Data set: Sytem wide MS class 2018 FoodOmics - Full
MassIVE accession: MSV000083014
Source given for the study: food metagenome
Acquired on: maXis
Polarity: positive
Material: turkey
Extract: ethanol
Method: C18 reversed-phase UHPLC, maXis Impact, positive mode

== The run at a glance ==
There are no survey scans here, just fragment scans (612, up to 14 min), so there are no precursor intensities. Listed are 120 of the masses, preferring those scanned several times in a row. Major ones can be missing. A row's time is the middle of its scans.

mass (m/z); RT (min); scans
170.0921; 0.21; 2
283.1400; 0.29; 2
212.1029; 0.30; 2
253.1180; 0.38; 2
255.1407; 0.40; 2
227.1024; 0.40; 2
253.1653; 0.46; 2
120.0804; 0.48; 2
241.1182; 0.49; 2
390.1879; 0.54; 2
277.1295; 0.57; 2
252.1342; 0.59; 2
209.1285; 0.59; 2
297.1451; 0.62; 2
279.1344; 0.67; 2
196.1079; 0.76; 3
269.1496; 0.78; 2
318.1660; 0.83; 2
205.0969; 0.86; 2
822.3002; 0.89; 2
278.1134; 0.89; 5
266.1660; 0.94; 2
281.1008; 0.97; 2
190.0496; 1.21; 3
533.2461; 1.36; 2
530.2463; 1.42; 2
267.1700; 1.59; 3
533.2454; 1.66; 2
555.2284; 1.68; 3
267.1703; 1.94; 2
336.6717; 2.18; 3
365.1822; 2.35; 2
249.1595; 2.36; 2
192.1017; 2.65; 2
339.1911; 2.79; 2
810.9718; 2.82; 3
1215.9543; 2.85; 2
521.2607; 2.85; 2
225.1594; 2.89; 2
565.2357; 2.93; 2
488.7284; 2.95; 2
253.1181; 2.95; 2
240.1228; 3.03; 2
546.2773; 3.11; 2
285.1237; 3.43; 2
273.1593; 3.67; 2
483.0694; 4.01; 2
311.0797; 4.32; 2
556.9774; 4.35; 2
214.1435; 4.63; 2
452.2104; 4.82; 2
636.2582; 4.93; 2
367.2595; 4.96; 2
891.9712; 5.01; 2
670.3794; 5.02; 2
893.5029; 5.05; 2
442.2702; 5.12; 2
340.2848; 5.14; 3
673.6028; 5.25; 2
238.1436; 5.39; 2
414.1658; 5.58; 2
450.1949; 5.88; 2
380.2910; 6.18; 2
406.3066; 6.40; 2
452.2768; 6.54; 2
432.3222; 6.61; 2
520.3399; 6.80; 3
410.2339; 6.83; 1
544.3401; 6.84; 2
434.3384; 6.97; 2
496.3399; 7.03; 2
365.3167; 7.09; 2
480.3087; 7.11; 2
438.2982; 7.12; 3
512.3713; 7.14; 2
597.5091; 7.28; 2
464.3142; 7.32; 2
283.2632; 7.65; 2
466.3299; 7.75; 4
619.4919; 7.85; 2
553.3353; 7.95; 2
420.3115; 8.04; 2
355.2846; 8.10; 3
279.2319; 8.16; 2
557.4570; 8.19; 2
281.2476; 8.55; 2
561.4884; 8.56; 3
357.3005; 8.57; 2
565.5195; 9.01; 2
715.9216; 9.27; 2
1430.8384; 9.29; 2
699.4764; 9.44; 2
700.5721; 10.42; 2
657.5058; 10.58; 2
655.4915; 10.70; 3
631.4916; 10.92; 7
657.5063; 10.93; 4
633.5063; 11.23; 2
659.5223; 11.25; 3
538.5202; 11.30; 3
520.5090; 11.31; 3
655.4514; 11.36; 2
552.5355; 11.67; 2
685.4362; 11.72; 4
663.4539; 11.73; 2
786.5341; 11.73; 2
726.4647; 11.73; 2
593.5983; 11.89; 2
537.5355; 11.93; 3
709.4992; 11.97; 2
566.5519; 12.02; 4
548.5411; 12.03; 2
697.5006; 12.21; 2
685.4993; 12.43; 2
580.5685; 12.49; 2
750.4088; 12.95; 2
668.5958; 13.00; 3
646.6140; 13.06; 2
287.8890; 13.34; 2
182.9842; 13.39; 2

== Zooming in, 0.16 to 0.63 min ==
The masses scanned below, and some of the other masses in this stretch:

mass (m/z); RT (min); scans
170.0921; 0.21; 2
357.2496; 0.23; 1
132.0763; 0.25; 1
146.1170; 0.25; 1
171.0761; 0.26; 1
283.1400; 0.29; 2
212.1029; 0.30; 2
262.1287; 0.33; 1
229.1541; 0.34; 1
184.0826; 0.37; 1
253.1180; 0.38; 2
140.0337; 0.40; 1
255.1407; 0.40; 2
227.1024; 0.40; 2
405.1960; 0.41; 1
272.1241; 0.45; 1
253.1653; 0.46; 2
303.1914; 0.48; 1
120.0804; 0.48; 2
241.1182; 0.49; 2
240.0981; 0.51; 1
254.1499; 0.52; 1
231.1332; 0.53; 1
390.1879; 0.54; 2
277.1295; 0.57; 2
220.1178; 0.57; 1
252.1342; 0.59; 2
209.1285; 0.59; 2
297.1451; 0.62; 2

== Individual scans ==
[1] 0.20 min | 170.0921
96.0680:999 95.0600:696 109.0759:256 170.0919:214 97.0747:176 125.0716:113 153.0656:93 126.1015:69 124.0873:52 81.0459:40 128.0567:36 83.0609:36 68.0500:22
Putatively 3-methylhistidine (C7H11N3O2, [M+H]+): Cn1cncc1CC(N)C(=O)O Regioisomers cannot be ruled out by MS2.
Annotated peaks:
- 68.0500 C4H6N+
- 83.0609 C4H7N2+ (*c1cncn1C)
- 95.0600 C5H7N2+ (*Cc1cncn1C)
- 109.0759 C6H9N2+
- 125.0716 C6H9N2O+
- 126.1015 C6H12N3+
- 153.0656 C7H9N2O2+
- 170.0919 C7H12N3O2+ precursor

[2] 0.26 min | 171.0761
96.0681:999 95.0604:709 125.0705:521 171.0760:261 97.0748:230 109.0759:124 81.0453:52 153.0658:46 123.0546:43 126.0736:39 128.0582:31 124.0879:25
Tentatively 1-methyl-5-imidazolelactic acid, Cn1cncc1CC(O)C(=O)O (C7H10N2O3, [M+H]+).
Structure candidates for C7H10N2O3 [M+H]+, most likely first:
- 1-methyl-5-imidazolelactic acid, Cn1cncc1CC(O)C(=O)O, p=0.63
- 2-hydroxy-3-(1-methylimidazol-4-yl)propanoic acid, Cn1cnc(CC(O)C(=O)O)c1, p=0.07
- none of these, p=0.30
Annotated peaks:
- 81.0453 C4H5N2+
- 95.0604 C5H7N2+
- 109.0759 C6H9N2+
- 123.0546 C6H7N2O+
- 125.0705 C6H9N2O+
- 153.0658 C7H9N2O2+
- 171.0760 C7H11N2O3+ precursor

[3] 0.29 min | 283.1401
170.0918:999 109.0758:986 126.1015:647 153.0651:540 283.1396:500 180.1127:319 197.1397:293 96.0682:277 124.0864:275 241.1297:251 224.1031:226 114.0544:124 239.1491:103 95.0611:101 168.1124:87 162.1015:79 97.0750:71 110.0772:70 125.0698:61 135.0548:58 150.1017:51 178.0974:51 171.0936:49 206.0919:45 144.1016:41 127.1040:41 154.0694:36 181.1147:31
The ion is C12H19N4O4+. Likely class: Peptidomimetics.
Annotated peaks:
- 95.0611 C5H7N2+
- 97.0750 C5H9N2+
- 109.0758 C6H9N2+
- 114.0544 C5H8NO2+
- 124.0864 C6H10N3+
- 125.0698 C6H9N2O+
- 126.1015 C6H12N3+
- 135.0548 C7H7N2O+
- 144.1016 C7H14NO2+
- 150.1017 C8H12N3+
- 153.0651 C7H9N2O2+
- 162.1015 C9H12N3+
- 168.1124 C8H14N3O+
- 170.0918 C7H12N3O2+
- 178.0974 C9H12N3O+
- 180.1127 C9H14N3O+
- 197.1397 C9H17N4O+
- 206.0919 C10H12N3O2+
- 224.1031 C10H14N3O3+
- 239.1491 C11H19N4O2+
- 241.1297 C10H17N4O3+
- 283.1396 C12H19N4O4+ precursor

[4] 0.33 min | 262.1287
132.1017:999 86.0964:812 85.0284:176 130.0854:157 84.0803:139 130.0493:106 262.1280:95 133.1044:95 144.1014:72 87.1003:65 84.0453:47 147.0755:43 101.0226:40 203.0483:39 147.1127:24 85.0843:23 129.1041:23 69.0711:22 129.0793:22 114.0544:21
Best ion formula, uncertain: C11H20NO6+.
Annotated peaks:
- 84.0803 C5H10N+
- 85.0284 C4H5O2+
- 86.0964 C5H12N+
- 130.0493 C5H8NO3+
- 130.0854 C6H12NO2+
- 132.1017 C6H14NO2+
- 144.1014 C7H14NO2+
- 262.1280 C11H20NO6+ precursor

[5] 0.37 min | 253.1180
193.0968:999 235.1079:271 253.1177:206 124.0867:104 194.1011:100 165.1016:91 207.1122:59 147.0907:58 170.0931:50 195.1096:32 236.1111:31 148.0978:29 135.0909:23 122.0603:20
Likely formula C12H16N2O4 ([M+H]+, ion C12H17N2O4+).
Structure candidates for C12H16N2O4 [M+H]+, most likely first:
- 3-ethyl-2,5-pyrazinedipropanoic acid, CCc1nc(CCC(=O)O)cnc1CCC(=O)O, p=0.10
- none of these, p=0.90
Annotated peaks:
- 147.0907 C9H11N2+
- 165.1016 C9H13N2O+
- 193.0968 C10H13N2O2+
- 207.1122 C11H15N2O2+
- 235.1079 C12H15N2O3+
- 253.1177 C12H17N2O4+ precursor

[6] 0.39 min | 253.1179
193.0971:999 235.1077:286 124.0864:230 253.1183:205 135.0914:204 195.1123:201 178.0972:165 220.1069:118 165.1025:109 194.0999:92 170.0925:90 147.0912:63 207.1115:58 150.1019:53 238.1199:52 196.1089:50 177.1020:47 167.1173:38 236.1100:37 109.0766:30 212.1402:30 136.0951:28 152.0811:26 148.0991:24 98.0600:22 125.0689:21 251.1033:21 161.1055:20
Likely formula C12H16N2O4 ([M+H]+, ion C12H17N2O4+).
Structure candidates for C12H16N2O4 [M+H]+, most likely first:
- 3-ethyl-2,5-pyrazinedipropanoic acid, CCc1nc(CCC(=O)O)cnc1CCC(=O)O, p=0.10
- none of these, p=0.90
Annotated peaks:
- 135.0914 C8H11N2+
- 147.0912 C9H11N2+
- 165.1025 C9H13N2O+
- 177.1020 C10H13N2O+
- 193.0971 C10H13N2O2+
- 195.1123 C10H15N2O2+
- 207.1115 C11H15N2O2+
- 235.1077 C12H15N2O3+
- 253.1183 C12H17N2O4+ precursor

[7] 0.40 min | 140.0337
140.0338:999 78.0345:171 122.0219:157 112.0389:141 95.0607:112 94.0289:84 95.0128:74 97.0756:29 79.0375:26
Best ion formula, uncertain: C6H6NO3+. A better scan would help confirm this.
Annotated peaks:
- 78.0345 C5H4N+
- 94.0289 C5H4NO+
- 95.0128 C5H3O2+
- 112.0389 C5H6NO2+
- 140.0338 C6H6NO3+ precursor

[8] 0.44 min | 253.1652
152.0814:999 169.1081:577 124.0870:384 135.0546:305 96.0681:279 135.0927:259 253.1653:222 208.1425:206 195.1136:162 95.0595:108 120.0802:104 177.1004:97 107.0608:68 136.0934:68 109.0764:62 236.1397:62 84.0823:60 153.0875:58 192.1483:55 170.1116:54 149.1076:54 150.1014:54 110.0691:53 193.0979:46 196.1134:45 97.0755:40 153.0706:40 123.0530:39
Losses from the precursor: CH3NO to 208.1425. Ranked ion formulas (unconfirmed): C12H21N4O2+ 0.55. If C12H21N4O2+: fragments: 236.1397 C12H18N3O2+, 192.1483 C11H18N3+, 169.1081 C7H13N4O+, 152.0814 C7H10N3O+, 150.1014 C8H12N3+, 149.1076 C9H13N2+, 135.0546 C7H7N2O+, 124.0870 C6H10N3+, 120.0802 C8H10N+, 109.0764 C6H9N2+, 107.0608 C6H7N2+, 97.0755 C5H9N2+, 95.0595 C5H7N2+. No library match.

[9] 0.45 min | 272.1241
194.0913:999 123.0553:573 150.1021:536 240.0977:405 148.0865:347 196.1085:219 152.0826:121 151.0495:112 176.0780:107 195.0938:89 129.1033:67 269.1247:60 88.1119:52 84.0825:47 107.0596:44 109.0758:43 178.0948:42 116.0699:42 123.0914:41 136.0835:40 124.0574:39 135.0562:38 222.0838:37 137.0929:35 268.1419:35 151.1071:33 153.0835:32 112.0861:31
Best ion formula, uncertain: C11H18N3O5+.
Structure candidates for C11H17N3O5 [M+H]+, most likely first:
- COC(C)C(NC(Cc1cnc[nH]1)C(=O)O)C(=O)O (in silico), p=0.14
- none of these, p=0.86
Annotated peaks:
- 88.1119 C5H14N+
- 107.0596 C6H7N2+
- 109.0758 C6H9N2+
- 116.0699 C5H10NO2+
- 123.0553 C6H7N2O+
- 123.0914 C7H11N2+
- 148.0865 C8H10N3+
- 150.1021 C8H12N3+
- 151.0495 C7H7N2O2+
- 152.0826 C9H12O2+•
- 194.0913 C9H12N3O2+
- 196.1085 C9H14N3O2+
- 240.0977 C10H14N3O4+

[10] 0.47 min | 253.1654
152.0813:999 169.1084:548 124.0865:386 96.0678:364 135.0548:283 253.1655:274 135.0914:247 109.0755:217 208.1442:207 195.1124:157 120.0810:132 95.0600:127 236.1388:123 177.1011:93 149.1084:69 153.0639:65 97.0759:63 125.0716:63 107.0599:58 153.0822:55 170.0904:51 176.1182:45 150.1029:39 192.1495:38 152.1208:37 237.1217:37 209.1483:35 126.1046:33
The ion is best explained as C12H21N4O2+.
Annotated peaks:
- 95.0600 C5H7N2+
- 97.0759 C5H9N2+
- 107.0599 C6H7N2+
- 109.0755 C6H9N2+
- 120.0810 C8H10N+
- 124.0865 C6H10N3+
- 125.0716 C6H9N2O+
- 135.0548 C7H7N2O+
- 135.0914 C8H11N2+
- 152.0813 C7H10N3O+
- 169.1084 C7H13N4O+
- 176.1182 C10H14N3+
- 177.1011 C10H13N2O+
- 195.1124 C10H15N2O2+
- 208.1442 C11H18N3O+
- 236.1388 C12H18N3O2+
- 253.1655 C12H21N4O2+ precursor

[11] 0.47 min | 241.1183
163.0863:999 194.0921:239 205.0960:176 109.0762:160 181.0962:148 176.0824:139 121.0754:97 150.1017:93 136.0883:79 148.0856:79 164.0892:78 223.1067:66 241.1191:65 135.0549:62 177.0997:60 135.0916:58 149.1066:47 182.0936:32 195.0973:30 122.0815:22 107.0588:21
Likely formula C11H16N2O4 ([M+H]+, ion C11H17N2O4+).
Annotated peaks:
- 109.0762 C6H9N2+
- 121.0754 C7H9N2+
- 135.0549 C7H7N2O+
- 135.0916 C8H11N2+
- 149.1066 C9H13N2+
- 163.0863 C9H11N2O+
- 181.0962 C9H13N2O2+
- 205.0960 C11H13N2O2+
- 223.1067 C11H15N2O3+
- 241.1191 C11H17N2O4+ precursor

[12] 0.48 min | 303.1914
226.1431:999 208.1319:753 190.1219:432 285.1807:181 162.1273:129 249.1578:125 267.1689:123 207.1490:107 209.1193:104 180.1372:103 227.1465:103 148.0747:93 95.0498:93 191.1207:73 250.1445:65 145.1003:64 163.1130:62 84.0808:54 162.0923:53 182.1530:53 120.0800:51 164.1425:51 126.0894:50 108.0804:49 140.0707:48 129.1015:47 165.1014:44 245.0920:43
Best ion formula, uncertain: C14H27N2O5+.
Annotated peaks:
- 84.0808 C5H10N+
- 95.0498 C6H7O+
- 108.0804 C7H10N+
- 120.0800 C8H10N+
- 129.1015 C6H13N2O+
- 140.0707 C7H10NO2+
- 145.1003 C11H13+
- 148.0747 C9H10NO+
- 162.1273 C11H16N+
- 164.1425 C11H18N+
- 165.1014 C9H13N2O+
- 180.1372 C11H18NO+
- 182.1530 C11H20NO+
- 190.1219 C12H16NO+
- 207.1490 C12H19N2O+
- 208.1319 C12H18NO2+
- 226.1431 C12H20NO3+
- 267.1689 C14H23N2O3+
- 285.1807 C14H25N2O4+

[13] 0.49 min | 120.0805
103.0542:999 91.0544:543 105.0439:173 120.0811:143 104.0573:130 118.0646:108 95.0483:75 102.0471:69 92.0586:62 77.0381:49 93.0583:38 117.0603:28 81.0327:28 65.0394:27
The ion is C8H10N+.
Annotated peaks:
- 77.0381 C6H5+
- 91.0544 C7H7+
- 103.0542 C8H7+
- 120.0811 C8H10N+ precursor

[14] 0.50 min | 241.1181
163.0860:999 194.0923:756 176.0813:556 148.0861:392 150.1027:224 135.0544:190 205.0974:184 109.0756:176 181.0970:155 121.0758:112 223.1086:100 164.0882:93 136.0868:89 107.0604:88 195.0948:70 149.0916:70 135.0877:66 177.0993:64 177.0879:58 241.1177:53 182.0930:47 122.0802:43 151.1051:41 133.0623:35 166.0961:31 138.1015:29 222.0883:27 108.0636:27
Losses from the precursor: 2 H2O to 205.0974, C2H4O2 to 181.0970, C5H8O4 to 109.0756. By mass alone: 148.0861 C8H10N3+, 136.0868 C7H10N3+, 121.0758 C7H9N2+, 109.0756 C6H9N2+, 107.0604 C6H7N2+. No formula scored well. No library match.

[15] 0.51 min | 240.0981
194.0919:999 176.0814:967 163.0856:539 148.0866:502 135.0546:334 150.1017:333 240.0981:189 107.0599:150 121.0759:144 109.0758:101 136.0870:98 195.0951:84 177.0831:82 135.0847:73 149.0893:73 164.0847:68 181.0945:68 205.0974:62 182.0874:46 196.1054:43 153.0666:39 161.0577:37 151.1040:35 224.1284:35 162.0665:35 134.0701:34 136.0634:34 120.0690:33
Likely formula C10H13N3O4 ([M+H]+, ion C10H14N3O4+). Likely class: Carboxylic acids and derivatives.
Annotated peaks:
- 107.0599 C6H7N2+
- 109.0758 C6H9N2+
- 121.0759 C7H9N2+
- 135.0546 C7H7N2O+
- 136.0870 C7H10N3+
- 148.0866 C8H10N3+
- 150.1017 C8H12N3+
- 163.0856 C9H11N2O+
- 176.0814 C9H10N3O+
- 194.0919 C9H12N3O2+
- 240.0981 C10H14N3O4+ precursor

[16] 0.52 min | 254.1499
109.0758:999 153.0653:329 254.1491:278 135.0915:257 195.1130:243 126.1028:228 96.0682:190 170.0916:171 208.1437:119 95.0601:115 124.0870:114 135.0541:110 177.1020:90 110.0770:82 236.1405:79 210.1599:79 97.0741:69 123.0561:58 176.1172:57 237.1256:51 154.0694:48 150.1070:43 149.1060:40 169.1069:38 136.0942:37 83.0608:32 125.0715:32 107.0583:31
Likely formula C12H19N3O3 ([M+H]+, ion C12H20N3O3+). Likely class: Carboxylic acids and derivatives.
Structure candidates for C12H19N3O3 [M+H]+, most likely first:
- CCCCC(=O)NC(Cc1cncn1C)C(=O)O (in silico), p=0.17
- CC(C)CC(=O)NC(Cc1cncn1C)C(=O)O (in silico), p=0.07
- none of these, p=0.76
Annotated peaks:
- 95.0601 C5H7N2+
- 109.0758 C6H9N2+
- 124.0870 C6H10N3+
- 126.1028 C6H12N3+
- 135.0541 C7H7N2O+
- 135.0915 C8H11N2+
- 153.0653 C7H9N2O2+
- 170.0916 C7H12N3O2+
- 176.1172 C10H14N3+
- 177.1020 C10H13N2O+
- 195.1130 C10H15N2O2+
- 208.1437 C11H18N3O+
- 210.1599 C11H20N3O+
- 254.1491 C12H20N3O3+ precursor

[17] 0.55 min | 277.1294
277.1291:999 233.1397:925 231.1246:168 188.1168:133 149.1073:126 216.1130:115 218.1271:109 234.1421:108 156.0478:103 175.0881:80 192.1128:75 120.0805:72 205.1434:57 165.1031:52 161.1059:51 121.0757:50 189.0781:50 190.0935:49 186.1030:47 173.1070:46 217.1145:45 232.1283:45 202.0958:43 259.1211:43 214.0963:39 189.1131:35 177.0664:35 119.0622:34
Losses from the precursor: CO2 to 233.1397. Ranked ion formulas (unconfirmed): C13H17N4O3+ 0.82. If right, neutral C13H16N4O3, [M+H]+. If C13H17N4O3+: assigned ions: 233.1397 C12H17N4O+, 216.1130 C12H14N3O+, 214.0963 C12H12N3O+, 205.1434 C11H17N4+, 192.1128 C10H14N3O+, 186.1030 C11H12N3+, 173.1070 C11H13N2+, 149.1073 C9H13N2+, 121.0757 C7H9N2+, 120.0805 C8H10N+. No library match.

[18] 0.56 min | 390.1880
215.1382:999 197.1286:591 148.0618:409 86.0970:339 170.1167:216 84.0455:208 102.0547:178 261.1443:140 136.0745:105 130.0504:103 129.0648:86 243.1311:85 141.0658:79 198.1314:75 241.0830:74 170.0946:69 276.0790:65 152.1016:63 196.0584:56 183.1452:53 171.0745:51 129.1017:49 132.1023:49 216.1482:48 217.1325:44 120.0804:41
[M+H]+ of C16H27N3O8; a weak lead is Glu-Leu-Glu, CC(C)CC(NC(=O)C(N)CCC(=O)O)C(=O)NC(CCC(=O)O)C(=O)O or something close to it. Likely class: Polypeptides.
Annotated peaks:
- 86.0970 C5H12N+
- 102.0547 C4H8NO2+
- 120.0804 C8H10N+
- 129.0648 C5H9N2O2+
- 129.1017 C6H13N2O+
- 130.0504 C5H8NO3+
- 132.1023 C6H14NO2+
- 136.0745 C8H10NO+
- 141.0658 C6H9N2O2+
- 148.0618 C8H8N2O+•
- 170.1167 C9H16NO2+
- 197.1286 C10H17N2O2+
- 215.1382 C10H19N2O3+
- 216.1482 C13H18N3+
- 217.1325 C13H17N2O+
- 261.1443 C11H21N2O5+

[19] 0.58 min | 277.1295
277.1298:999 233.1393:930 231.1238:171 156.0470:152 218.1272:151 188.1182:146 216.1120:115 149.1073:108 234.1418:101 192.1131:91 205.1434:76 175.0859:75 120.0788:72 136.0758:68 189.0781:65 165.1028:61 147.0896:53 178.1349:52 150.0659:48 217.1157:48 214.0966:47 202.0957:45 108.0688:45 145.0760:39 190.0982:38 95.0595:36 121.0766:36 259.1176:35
Level 4: C13H16N4O3 | [M+H]+.
Annotated peaks:
- 136.0758 C8H10NO+
- 145.0760 C9H9N2+
- 149.1073 C9H13N2+
- 150.0659 C7H8N3O+
- 165.1028 C9H13N2O+
- 175.0859 C10H11N2O+
- 188.1182 C11H14N3+
- 192.1131 C10H14N3O+
- 205.1434 C11H17N4+
- 214.0966 C12H12N3O+
- 216.1120 C12H14N3O+
- 231.1238 C12H15N4O+
- 233.1393 C12H17N4O+
- 277.1298 C13H17N4O3+ precursor

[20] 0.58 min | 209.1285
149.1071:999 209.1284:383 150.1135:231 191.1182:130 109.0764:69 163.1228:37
The ion is C11H17N2O2+.
Annotated peaks:
- 109.0764 C6H9N2+
- 149.1071 C9H13N2+
- 191.1182 C11H15N2O+
- 209.1284 C11H17N2O2+ precursor

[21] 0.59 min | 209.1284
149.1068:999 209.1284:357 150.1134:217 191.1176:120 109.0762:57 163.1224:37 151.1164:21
The ion is C11H17N2O2+.
Annotated peaks:
- 109.0762 C6H9N2+
- 149.1068 C9H13N2+
- 191.1176 C11H15N2O+
- 209.1284 C11H17N2O2+ precursor

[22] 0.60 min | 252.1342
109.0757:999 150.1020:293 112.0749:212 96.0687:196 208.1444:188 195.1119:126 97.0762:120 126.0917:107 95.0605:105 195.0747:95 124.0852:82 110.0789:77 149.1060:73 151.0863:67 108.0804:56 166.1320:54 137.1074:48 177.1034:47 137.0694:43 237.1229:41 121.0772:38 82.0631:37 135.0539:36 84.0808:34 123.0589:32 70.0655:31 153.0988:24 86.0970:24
Losses from the precursor: CO2 to 208.1444. Ranked ion formulas (unconfirmed): C12H18N3O3+ 0.61. If right, neutral C12H17N3O3, [M+H]+. If C12H18N3O3+: fragments: 208.1444 C11H18N3O+, 195.1119 C10H15N2O2+, 151.0863 C8H11N2O+, 150.1020 C8H12N3+, 149.1060 C9H13N2+, 137.1074 C8H13N2+, 126.0917 C7H12NO+, 112.0749 C6H10NO+, 109.0757 C6H9N2+, 108.0804 C7H10N+, 97.0762 C5H9N2+, 95.0605 C5H7N2+. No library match.

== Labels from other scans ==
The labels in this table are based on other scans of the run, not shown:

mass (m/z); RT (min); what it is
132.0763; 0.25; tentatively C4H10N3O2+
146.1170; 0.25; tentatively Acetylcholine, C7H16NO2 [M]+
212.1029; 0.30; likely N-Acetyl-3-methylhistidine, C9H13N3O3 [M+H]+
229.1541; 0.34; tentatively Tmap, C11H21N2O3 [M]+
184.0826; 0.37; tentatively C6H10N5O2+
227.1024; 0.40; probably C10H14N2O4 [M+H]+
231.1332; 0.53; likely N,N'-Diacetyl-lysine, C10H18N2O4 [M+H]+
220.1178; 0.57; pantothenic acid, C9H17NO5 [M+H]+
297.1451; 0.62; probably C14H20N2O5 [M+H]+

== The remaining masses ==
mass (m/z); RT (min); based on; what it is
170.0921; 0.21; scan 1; putatively 3-methylhistidine, C7H11N3O2 [M+H]+
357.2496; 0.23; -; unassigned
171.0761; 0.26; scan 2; tentatively 1-methyl-5-imidazolelactic acid, C7H10N2O3 [M+H]+
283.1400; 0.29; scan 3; C12H19N4O4+
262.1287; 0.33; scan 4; tentatively C11H20NO6+
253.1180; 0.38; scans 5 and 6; probably C12H16N2O4 [M+H]+
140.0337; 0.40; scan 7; tentatively C6H6NO3+
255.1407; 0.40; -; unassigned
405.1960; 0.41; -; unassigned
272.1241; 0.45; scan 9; tentatively C11H18N3O5+
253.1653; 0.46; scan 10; C12H21N4O2+
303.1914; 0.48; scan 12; tentatively C14H27N2O5+
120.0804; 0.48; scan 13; C8H10N+
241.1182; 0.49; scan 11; probably C11H16N2O4 [M+H]+
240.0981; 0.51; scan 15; probably C10H13N3O4 [M+H]+
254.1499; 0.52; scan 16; probably C12H19N3O3 [M+H]+
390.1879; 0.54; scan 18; tentatively Glu-Leu-Glu or an isomer, C16H27N3O8 [M+H]+
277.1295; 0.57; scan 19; probably C13H16N4O3 [M+H]+
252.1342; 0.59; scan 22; unassigned
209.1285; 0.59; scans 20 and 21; C11H17N2O2+